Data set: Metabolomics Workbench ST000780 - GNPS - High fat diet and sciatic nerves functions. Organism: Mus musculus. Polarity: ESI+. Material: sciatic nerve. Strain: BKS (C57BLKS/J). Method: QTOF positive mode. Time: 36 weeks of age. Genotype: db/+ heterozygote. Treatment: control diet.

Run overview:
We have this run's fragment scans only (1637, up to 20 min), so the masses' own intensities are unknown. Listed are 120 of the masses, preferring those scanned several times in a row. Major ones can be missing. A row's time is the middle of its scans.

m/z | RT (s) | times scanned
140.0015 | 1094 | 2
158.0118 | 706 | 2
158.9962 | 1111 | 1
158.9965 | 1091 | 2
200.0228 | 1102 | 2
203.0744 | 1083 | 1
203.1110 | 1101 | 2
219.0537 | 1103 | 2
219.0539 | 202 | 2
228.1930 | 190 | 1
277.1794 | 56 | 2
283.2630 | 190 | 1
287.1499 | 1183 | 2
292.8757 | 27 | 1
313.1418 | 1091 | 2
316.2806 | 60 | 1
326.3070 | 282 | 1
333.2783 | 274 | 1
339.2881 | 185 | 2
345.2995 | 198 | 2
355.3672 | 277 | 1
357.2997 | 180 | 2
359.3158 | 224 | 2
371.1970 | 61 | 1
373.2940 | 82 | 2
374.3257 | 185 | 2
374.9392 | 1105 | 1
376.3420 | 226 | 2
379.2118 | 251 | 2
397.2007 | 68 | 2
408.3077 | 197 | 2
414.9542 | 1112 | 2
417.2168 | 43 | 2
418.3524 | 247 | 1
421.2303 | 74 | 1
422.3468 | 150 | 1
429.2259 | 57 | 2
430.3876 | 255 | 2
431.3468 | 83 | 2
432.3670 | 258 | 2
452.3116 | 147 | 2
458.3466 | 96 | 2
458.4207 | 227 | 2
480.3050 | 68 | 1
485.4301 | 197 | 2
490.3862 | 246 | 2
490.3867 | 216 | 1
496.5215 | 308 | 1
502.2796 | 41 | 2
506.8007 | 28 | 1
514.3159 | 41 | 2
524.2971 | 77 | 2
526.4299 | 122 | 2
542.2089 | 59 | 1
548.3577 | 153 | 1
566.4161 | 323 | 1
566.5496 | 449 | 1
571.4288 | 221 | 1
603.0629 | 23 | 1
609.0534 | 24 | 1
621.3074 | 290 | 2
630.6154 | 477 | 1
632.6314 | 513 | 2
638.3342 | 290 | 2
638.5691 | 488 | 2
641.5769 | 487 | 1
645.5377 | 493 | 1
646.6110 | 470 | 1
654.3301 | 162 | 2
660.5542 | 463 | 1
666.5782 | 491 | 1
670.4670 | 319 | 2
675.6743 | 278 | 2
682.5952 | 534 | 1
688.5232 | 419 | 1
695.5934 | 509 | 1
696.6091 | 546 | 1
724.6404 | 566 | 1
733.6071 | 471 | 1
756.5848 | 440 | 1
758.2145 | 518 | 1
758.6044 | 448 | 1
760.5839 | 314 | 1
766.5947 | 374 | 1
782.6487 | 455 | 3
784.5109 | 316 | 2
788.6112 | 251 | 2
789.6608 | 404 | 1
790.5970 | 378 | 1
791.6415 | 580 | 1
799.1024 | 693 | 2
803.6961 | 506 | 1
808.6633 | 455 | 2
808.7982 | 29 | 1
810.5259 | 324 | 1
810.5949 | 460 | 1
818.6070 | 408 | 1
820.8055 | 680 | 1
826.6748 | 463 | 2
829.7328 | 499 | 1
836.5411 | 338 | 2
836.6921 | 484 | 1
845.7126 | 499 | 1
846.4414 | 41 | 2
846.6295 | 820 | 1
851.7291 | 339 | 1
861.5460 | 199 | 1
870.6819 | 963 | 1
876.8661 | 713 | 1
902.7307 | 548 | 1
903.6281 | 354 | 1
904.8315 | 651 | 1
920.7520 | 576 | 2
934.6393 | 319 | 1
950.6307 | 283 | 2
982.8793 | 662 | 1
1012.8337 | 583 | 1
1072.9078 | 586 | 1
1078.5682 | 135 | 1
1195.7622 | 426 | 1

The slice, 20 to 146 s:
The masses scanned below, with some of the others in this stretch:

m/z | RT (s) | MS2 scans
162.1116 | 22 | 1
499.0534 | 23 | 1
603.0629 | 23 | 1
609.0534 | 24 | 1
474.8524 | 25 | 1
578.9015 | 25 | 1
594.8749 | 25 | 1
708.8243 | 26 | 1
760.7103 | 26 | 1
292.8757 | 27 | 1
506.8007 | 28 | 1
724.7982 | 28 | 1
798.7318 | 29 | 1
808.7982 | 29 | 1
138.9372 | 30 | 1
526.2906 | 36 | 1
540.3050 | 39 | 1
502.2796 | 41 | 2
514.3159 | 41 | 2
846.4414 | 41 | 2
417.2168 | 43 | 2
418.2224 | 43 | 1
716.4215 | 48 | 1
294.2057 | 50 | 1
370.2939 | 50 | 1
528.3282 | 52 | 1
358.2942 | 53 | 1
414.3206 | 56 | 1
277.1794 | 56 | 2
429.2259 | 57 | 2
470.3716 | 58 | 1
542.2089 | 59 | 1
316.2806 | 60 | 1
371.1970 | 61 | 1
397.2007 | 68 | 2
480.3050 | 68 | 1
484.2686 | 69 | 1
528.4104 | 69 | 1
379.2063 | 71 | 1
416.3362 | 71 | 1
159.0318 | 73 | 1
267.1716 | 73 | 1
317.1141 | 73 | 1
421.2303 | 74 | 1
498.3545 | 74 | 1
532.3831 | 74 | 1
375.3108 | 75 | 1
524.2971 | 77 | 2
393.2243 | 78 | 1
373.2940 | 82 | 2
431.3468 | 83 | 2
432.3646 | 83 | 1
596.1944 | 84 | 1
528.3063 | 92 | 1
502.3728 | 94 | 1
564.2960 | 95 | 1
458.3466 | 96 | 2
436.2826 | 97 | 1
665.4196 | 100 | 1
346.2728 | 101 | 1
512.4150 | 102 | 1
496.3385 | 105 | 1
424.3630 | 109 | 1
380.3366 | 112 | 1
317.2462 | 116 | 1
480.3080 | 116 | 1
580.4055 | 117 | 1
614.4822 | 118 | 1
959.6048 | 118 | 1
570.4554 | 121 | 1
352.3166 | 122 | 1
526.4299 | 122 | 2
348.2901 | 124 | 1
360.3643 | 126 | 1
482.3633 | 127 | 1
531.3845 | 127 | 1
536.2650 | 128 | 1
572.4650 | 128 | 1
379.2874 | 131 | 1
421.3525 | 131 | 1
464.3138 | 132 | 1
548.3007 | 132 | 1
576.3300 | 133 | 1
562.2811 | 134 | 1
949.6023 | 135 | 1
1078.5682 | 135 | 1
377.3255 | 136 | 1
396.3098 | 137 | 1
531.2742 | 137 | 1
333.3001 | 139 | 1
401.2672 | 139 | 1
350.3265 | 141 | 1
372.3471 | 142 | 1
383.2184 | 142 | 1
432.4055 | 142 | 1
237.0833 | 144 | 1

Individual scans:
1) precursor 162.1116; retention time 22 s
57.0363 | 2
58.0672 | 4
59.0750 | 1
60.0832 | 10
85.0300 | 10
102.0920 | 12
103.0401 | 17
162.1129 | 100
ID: The ion is C7H16NO3+. (p = 0.97). Class: Organonitrogen compounds. This scan alone may not settle the call.
Annotated peaks:
  102.0920 C5H12NO+ (loss of C2H4O2)
  103.0401 C4H7O3+ (loss of C3H9N)
  162.1129 C7H16NO3+ precursor

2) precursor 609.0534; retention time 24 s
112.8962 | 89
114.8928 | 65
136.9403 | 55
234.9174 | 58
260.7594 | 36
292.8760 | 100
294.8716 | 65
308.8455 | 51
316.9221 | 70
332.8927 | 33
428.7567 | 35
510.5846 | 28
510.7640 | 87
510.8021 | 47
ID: Reads as inorganic or metal-containing ion. This scan alone may not settle the call. (p = 0.78)

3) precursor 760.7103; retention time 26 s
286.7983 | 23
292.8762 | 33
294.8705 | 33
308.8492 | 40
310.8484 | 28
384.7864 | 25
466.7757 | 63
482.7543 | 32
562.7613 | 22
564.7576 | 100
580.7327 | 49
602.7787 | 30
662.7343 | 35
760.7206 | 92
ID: Mass differences fit H3PO4 to 662.7343.

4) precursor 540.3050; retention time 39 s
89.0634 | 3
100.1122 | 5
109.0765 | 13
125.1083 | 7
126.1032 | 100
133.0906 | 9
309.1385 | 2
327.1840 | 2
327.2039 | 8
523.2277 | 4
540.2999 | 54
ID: Small ions: 125.1083 C7H13N2+, 109.0765 C6H9N2+.

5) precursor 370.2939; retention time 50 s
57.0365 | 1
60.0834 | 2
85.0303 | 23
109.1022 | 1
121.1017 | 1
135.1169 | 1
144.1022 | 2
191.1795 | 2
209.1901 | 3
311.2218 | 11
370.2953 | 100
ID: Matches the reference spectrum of CAR 14:1: C21H40NO4, ion [M]+. Belongs to acylcarnitine.
Annotated peaks:
  191.1795 C14H23+ (loss of C7H17NO4)
  209.1901 C14H25O+ (loss of C7H15NO3)
  311.2218 C18H31O4+ (loss of C3H9N)
  370.2953 C21H40NO4+ precursor

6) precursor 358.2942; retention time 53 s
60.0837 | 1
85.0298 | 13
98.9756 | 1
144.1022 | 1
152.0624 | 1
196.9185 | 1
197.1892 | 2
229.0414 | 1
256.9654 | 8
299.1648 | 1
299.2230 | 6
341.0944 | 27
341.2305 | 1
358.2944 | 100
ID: acylcarnitine; CAR 13:0; C20H39NO4; [M+H]+.
Annotated peaks:
  197.1892 C13H25O+ (loss of C7H15NO3)
  299.2230 C17H31O4+ (loss of C3H9N)
  358.2944 C20H40NO4+ precursor

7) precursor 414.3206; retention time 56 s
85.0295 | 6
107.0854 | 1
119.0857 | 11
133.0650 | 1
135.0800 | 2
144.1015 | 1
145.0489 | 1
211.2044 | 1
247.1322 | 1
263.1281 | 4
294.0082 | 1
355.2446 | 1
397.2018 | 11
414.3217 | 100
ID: Fragments are those of a acylcarnitine. Mass fits CAR 16:1;O, C23H43NO5, as [M+H]+.
Annotated peaks:
  85.0295 C4H5O2+
  107.0854 C8H11+
  119.0857 C9H11+
  133.0650 C9H9O+
  135.0800 C9H11O+
  144.1015 C7H14NO2+
  145.0489 C6H9O4+
  211.2044 C14H27O+
  414.3217 C23H44NO5+ precursor

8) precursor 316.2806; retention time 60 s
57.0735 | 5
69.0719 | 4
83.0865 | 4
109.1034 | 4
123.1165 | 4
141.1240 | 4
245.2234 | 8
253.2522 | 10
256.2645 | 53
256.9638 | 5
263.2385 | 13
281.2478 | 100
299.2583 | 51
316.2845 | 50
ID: The ion is C18H38NO3+. (p = 1.00). Class: Fatty Acyls.
Annotated peaks:
  83.0865 C6H11+
  253.2522 C17H33O+ (loss of CH5NO2)
  256.2645 C16H34NO+ (loss of C2H4O2)
  263.2385 C18H31O+ (loss of 2 H2O + NH3)
  281.2478 C18H33O2+ (loss of H2O + NH3)
  299.2583 C18H35O3+ (loss of NH3)
  316.2845 C18H38NO3+ precursor

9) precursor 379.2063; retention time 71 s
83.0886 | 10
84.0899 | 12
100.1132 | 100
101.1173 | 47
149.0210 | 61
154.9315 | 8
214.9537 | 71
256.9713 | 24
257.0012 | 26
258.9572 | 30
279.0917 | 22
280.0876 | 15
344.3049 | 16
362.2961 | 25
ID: Small ions: 100.1132 C6H14N+.

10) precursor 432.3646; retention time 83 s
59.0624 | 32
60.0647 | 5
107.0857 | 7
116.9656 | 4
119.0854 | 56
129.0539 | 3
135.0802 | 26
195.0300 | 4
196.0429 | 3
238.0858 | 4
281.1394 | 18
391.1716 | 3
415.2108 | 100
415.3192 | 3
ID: Small ions: 119.0854 C9H11+, 107.0857 C8H11+.

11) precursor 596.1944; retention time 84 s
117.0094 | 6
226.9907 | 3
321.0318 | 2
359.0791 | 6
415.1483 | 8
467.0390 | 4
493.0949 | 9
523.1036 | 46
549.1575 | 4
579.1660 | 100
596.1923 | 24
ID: No annotation.

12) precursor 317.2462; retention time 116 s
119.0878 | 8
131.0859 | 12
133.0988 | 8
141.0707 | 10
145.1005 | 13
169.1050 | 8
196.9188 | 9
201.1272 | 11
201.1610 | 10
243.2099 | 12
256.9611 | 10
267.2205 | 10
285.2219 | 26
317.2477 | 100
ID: The ion is C21H33O2+.

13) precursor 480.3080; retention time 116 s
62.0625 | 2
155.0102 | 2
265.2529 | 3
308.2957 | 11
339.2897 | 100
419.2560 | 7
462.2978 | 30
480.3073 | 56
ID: LPE 18:1, C23H46NO7P, [M+H]+; lysophosphatidylethanolamine by its class-specific fragments. Double-bond position and branching are not determined.
Annotated peaks:
  308.2957 C20H38NO+ (loss of C3H9O6P)
  339.2897 C21H39O3+ (loss of C2H8NO4P)
  419.2560 C21H40O6P+ (loss of C2H7NO)
  462.2978 C23H45NO6P+ (loss of H2O)
  480.3073 C23H47NO7P+ precursor

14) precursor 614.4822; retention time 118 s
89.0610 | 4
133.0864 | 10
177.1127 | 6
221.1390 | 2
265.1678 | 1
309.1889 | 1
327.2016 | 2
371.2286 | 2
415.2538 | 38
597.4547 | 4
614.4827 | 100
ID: Likely formula C31H64O10 ([M+NH4]+, ion C31H68NO10+). (p = 0.85).
Candidates for C31H64O10 [M+NH4]+, with the chance of each:
  CCCCCCCCCCCCCOCCOCCOCCOCCOCCOCCOCCOCCOCCO, p=5%
  CCCCCCCC(CCCCC)OCCOCCOCCOCCOCCOCCOCCOCCOCCO, p=5%
  CCCCCCCCCCCC(C)OCCOCCOCCOCCOCCOCCOCCOCCOCCO (in silico), p=3%
  other, p=87%
Annotated peaks:
  133.0864 C6H13O3+
  177.1127 C8H17O4+
  221.1390 C10H21O5+
  327.2016 C14H31O8+
  371.2286 C16H35O9+
  415.2538 C18H39O10+ (loss of C13H29N)
  597.4547 C31H65O10+ (loss of NH3)
  614.4827 C31H68NO10+ precursor

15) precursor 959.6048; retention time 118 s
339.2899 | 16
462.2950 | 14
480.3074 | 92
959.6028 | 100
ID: Appears at about the same time as scan 13, and the two masses fit one molecule, C23H46NO7P, as [M+H]+ there and [2M+H]+ here. So this ion is probably C46H93N2O14P2+.
Annotated peaks:
  339.2899 C21H39O3+
  480.3074 C23H47NO7P+
  959.6028 C46H93N2O14P2+ precursor

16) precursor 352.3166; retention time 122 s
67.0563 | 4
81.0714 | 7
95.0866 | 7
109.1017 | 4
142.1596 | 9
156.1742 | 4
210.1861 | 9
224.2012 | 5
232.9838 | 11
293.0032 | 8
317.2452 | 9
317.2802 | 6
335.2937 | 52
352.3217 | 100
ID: Mass differences fit H2O + NH3 to 317.2802. Small ions: 156.1742 C10H22N+, 142.1596 C9H20N+, 109.1017 C8H13+, 95.0866 C7H11+. Candidate ion formulas, none certain: C20H43NNaO2+ 0.15.

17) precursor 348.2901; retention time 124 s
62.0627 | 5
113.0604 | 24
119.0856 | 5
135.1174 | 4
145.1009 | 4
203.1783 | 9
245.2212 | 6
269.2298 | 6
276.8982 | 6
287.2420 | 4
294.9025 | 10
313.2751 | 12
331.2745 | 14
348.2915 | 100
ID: Best ion formula, uncertain: C22H38NO2+. (p = 0.76).
Annotated peaks:
  113.0604 C6H9O2+
  119.0856 C9H11+
  135.1174 C10H15+
  145.1009 C11H13+
  203.1783 C15H23+ (loss of C7H15NO2)
  313.2751 C22H35N+•
  348.2915 C22H38NO2+ precursor

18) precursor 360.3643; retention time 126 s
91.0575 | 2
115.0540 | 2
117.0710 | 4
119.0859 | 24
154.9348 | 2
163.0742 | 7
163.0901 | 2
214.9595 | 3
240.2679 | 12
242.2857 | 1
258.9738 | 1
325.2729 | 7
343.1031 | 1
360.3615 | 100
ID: Likely formula C25H46N ([M]+, ion C25H46N+). (p = 0.78). Class: Benzene and substituted derivatives.
Candidates for C25H46N [M]+, with the chance of each:
  (4-ethylphenyl)methyl-dimethyl-tetradecylazanium, CCCCCCCCCCCCCC[N+](C)(C)Cc1ccc(CC)cc1, p=44%
  other, p=56%
Annotated peaks:
  117.0710 C9H9+
  119.0859 C9H11+
  240.2679 C16H34N+ (loss of C9H12)
  242.2857 C16H36N+ (loss of C9H10)
  360.3615 C25H46N+ precursor

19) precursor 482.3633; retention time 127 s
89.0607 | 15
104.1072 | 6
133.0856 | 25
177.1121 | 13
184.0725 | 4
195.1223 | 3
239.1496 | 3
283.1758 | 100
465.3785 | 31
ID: Small ions: 104.1072 C5H14NO+, 89.0607 C4H9O2+.

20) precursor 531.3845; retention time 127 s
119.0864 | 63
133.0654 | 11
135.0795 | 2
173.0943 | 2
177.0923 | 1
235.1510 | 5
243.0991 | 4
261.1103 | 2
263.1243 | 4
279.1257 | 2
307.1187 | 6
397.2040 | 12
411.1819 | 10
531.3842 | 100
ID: Likely formula C27H56O8 ([M+Na]+, ion C27H56NaO8+). (p = 0.86). Class: Organooxygen compounds. Another ion of the same compound would help confirm this.
Annotated peaks:
  119.0864 C9H11+
  133.0654 C9H9O+
  531.3842 C27H56NaO8+ precursor

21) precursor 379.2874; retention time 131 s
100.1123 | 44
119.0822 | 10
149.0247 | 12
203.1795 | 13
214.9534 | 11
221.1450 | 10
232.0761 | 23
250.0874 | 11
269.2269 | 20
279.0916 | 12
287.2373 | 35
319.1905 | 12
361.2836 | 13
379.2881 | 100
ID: Small ions: 100.1123 C6H14N+.

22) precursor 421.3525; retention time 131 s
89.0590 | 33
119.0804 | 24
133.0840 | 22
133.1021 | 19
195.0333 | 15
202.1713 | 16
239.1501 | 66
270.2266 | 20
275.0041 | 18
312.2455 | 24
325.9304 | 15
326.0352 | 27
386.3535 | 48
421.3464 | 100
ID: Small ions: 133.1021 C10H13+, 89.0590 C4H9O2+. Often a marker: 89.0590 (polyethylene glycol unit); isomers are possible.

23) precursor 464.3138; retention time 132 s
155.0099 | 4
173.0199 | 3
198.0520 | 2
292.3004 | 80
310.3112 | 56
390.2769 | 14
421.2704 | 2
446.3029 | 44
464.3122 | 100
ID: [M+H]+ of LPE O-18:2, C23H46NO6P. (p = 0.95).
Annotated peaks:
  155.0099 C3H8O5P+
  292.3004 C20H38N+ (loss of C3H9O6P)
  310.3112 C20H40NO+ (loss of C3H7O5P)
  390.2769 C20H41NO4P+ (loss of C3H6O2)
  446.3029 C23H45NO5P+ (loss of H2O)
  464.3122 C23H47NO6P+ precursor

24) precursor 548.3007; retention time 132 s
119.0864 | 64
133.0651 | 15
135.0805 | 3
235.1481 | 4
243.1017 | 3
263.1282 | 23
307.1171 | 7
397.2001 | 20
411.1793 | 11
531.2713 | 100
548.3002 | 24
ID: Likely formula C33H38O6 ([M+NH4]+, ion C33H42NO6+). (p = 0.90).
Annotated peaks:
  119.0864 C9H11+
  133.0651 C9H9O+
  263.1282 C15H19O4+
  307.1171 C16H19O6+
  397.2001 C24H29O5+ (loss of C9H13NO)
  411.1793 C24H27O6+ (loss of C9H15N)
  531.2713 C33H39O6+ (loss of NH3)
  548.3002 C33H42NO6+ precursor

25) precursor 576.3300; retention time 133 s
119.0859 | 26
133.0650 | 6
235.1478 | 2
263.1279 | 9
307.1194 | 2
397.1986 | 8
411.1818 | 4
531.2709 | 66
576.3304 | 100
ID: Small ions: 119.0859 C9H11+. Candidate ion formulas, none certain: C35H46NO6+ 0.42.

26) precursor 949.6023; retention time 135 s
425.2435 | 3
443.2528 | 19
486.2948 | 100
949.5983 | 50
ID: Elutes with scan 23, and the two masses fit one molecule, C23H46NO6P, as [M+H]+ there and [2M+Na]+ here. Likely the lipid LPE O-18:2 (C23H46NO6P, [2M+Na]+). Another ion of the same compound would help confirm this. (p = 0.78)

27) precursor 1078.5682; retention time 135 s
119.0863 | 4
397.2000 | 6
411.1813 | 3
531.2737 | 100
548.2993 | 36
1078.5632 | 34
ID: Appears at about the same time as scan 24, and the two masses fit one molecule, C33H38O6, as [M+NH4]+ there and [2M+NH4]+ here. That would make the ion C66H80NO12+.

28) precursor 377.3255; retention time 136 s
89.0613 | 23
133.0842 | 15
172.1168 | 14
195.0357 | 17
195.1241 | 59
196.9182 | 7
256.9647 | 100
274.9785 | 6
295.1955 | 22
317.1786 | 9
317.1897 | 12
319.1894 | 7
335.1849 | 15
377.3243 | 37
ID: Best ion formula, uncertain: C21H45O5+.

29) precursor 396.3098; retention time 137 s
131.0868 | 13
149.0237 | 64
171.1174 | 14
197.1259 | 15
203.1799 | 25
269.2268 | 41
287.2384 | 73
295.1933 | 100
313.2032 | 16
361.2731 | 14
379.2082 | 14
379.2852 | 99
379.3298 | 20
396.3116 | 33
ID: Best ion formula, uncertain: C23H42NO4+. (p = 0.71).
Annotated peaks:
  149.0237 C8H5O3+
  171.1174 C13H15+
  203.1799 C15H23+ (loss of C8H19NO4)
  269.2268 C20H29+
  287.2384 C20H31O+
  361.2731 C23H37O3+ (loss of H2O + NH3)
  379.2852 C23H39O4+ (loss of NH3)
  396.3116 C23H42NO4+ precursor

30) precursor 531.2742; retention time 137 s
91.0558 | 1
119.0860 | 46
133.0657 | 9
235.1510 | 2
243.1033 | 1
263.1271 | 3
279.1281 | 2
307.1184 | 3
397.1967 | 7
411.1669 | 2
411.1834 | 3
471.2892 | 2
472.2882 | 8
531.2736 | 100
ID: Appears at about the same time as scan 24, and together they fit one molecule, C33H38O6, as [M+NH4]+ there and [M+H]+ here. The ion is then C33H39O6+.
Annotated peaks:
  119.0860 C9H11+
  133.0657 C9H9O+
  263.1271 C15H19O4+
  307.1184 C16H19O6+
  397.1967 C31H25+
  411.1834 C24H27O6+ (loss of C9H12)
  531.2736 C33H39O6+ precursor

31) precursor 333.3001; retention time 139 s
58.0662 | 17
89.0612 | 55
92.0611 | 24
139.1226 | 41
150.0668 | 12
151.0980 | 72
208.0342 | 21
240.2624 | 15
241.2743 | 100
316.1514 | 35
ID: Best ion formula, uncertain: C19H41O4+. This scan alone may not settle the call.

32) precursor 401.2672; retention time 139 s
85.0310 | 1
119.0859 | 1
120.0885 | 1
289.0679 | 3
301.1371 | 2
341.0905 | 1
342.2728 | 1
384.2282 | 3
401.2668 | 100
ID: Best ion formula, uncertain: C23H38NaO4+. Another ion of the same compound would help confirm this.

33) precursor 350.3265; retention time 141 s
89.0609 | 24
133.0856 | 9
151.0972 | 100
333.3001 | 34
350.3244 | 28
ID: [M+NH4]+ of C19H40O4; a weak lead is 2-[2-(2-tridecoxyethoxy)ethoxy]ethanol, CCCCCCCCCCCCCOCCOCCOCCO or something close to it. (p = 0.51). Class: Organooxygen compounds.
Annotated peaks:
  151.0972 C6H15O4+ (loss of C13H29N)
  333.3001 C19H41O4+ (loss of NH3)
  350.3244 C19H44NO4+ precursor

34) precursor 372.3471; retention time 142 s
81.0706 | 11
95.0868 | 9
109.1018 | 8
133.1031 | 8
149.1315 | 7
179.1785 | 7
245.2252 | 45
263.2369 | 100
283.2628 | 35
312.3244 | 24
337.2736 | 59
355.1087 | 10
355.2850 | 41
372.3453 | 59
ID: Small ions: 109.1018 C8H13+, 81.0706 C6H9+.

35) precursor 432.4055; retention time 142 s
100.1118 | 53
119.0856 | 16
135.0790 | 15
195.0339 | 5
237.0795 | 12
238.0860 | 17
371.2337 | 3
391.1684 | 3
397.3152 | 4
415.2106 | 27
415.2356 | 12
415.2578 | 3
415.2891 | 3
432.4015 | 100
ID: Small ions: 119.0856 C9H11+, 100.1118 C6H14N+.

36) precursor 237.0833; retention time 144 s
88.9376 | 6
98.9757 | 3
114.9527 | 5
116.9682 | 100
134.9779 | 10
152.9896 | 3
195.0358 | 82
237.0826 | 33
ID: Reads as inorganic or metal-containing ion. (p = 0.93)

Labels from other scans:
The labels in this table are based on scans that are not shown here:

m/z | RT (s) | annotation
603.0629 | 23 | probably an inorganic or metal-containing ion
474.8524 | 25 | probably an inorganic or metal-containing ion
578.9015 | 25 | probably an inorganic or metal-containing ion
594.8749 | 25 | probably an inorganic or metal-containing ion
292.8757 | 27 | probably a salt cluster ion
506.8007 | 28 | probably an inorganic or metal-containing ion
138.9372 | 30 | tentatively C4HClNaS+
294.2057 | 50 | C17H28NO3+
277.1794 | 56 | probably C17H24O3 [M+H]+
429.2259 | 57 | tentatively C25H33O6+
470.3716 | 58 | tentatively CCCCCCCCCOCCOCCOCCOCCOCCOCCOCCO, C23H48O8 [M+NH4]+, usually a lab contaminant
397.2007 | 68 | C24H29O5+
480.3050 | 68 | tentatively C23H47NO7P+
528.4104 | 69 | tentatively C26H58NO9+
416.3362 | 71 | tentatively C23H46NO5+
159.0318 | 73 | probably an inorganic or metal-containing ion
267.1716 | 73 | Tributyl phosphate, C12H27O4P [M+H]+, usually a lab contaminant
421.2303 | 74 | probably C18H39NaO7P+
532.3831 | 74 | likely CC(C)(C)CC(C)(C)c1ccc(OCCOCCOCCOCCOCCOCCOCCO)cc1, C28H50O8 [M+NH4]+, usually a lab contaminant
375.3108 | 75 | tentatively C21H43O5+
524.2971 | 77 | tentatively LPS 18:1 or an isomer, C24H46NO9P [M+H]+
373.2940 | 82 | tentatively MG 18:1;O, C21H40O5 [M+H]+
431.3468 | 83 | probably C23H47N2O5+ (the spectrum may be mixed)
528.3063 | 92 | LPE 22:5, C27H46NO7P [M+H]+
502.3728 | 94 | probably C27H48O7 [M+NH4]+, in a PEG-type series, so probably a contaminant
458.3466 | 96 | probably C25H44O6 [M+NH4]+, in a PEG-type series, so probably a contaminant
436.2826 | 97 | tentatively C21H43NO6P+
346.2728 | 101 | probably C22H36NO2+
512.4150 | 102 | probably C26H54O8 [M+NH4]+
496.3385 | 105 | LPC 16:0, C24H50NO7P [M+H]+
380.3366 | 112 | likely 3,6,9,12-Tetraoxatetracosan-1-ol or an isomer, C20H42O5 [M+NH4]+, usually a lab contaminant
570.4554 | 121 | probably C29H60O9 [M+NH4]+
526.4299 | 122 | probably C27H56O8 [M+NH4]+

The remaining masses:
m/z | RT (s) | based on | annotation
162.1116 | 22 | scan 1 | probably C7H16NO3+
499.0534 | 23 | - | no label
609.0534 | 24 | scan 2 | probably an inorganic or metal-containing ion
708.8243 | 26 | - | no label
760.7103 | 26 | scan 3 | no label
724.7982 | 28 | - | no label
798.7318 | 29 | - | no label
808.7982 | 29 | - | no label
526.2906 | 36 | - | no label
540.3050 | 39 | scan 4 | no label
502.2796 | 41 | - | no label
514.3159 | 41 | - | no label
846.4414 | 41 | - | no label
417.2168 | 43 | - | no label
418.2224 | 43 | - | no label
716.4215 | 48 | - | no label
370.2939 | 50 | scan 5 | putatively CAR 14:1, C21H40NO4 [M]+, though it lies in a PEG-type series
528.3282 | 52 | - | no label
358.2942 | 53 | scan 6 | CAR 13:0, C20H39NO4 [M+H]+
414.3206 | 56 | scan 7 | CAR 16:1;O, C23H43NO5 [M+H]+, though it lies in a PEG-type series
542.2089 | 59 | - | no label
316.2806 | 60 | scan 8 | C18H38NO3+
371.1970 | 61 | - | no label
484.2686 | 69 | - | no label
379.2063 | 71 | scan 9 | no label
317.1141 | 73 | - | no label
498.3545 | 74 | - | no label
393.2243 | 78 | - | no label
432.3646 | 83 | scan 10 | no label
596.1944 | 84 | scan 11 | no label
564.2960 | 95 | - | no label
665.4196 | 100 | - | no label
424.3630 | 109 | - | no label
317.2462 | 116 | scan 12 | probably C21H33O2+
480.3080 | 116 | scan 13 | LPE 18:1, C23H46NO7P [M+H]+
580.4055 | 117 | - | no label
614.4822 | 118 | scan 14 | probably C31H64O10 [M+NH4]+
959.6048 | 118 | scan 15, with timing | probably [2M+H]+ of the molecule that gives 480.3080 (LPE 18:1)
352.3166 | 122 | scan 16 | no label
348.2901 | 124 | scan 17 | tentatively C22H38NO2+
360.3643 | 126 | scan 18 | probably C25H46N [M]+
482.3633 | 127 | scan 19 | no label
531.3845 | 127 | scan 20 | probably C27H56O8 [M+Na]+
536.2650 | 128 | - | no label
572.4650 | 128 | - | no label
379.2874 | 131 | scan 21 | no label
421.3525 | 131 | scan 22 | no label
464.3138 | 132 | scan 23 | LPE O-18:2, C23H46NO6P [M+H]+
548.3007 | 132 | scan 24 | probably C33H38O6 [M+NH4]+
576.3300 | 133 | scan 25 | no label
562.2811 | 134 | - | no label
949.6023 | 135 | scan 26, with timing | probably [2M+Na]+ of the molecule that gives 464.3138 (LPE O-18:2)
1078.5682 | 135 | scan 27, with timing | probably [2M+NH4]+ of the molecule that gives 548.3007 (C33H38O6)
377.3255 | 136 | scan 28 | tentatively C21H45O5+
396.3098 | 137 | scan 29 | tentatively C23H42NO4+
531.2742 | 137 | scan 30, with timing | probably [M+H]+ of the molecule that gives 548.3007 (C33H38O6)
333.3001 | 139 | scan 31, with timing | probably [M+H]+ of the molecule that gives 350.3265 (tentatively 2-[2-(2-tridecoxyethoxy)ethoxy]ethanol or an isomer), usually a lab contaminant
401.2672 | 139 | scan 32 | tentatively C23H38NaO4+
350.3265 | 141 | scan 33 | tentatively 2-[2-(2-tridecoxyethoxy)ethoxy]ethanol or an isomer, C19H40O4 [M+NH4]+, usually a lab contaminant
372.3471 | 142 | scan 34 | no label
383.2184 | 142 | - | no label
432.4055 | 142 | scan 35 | no label
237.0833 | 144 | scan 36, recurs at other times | probably an inorganic or metal-containing ion (perhaps background, or a peak's tail)

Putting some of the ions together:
- At 116 s, 2 masses probably come from one molecule, LPE 18:1 (C23H46NO7P): 480.3080 [M+H]+ and 959.6048 [2M+H]+.
- At 132 s, 2 masses probably come from one molecule, LPE O-18:2 (C23H46NO6P): 464.3138 [M+H]+ and 949.6023 [2M+Na]+.
- At 132 s, 3 masses probably come from one molecule, C33H38O6: 548.3007 [M+NH4]+, 531.2742 [M+H]+ and 1078.5682 [2M+NH4]+.
- At 141 s, 2 masses probably come from one molecule, tentatively 2-[2-(2-tridecoxyethoxy)ethoxy]ethanol or an isomer (C19H40O4), usually a lab contaminant: 350.3265 [M+NH4]+ and 333.3001 [M+H]+.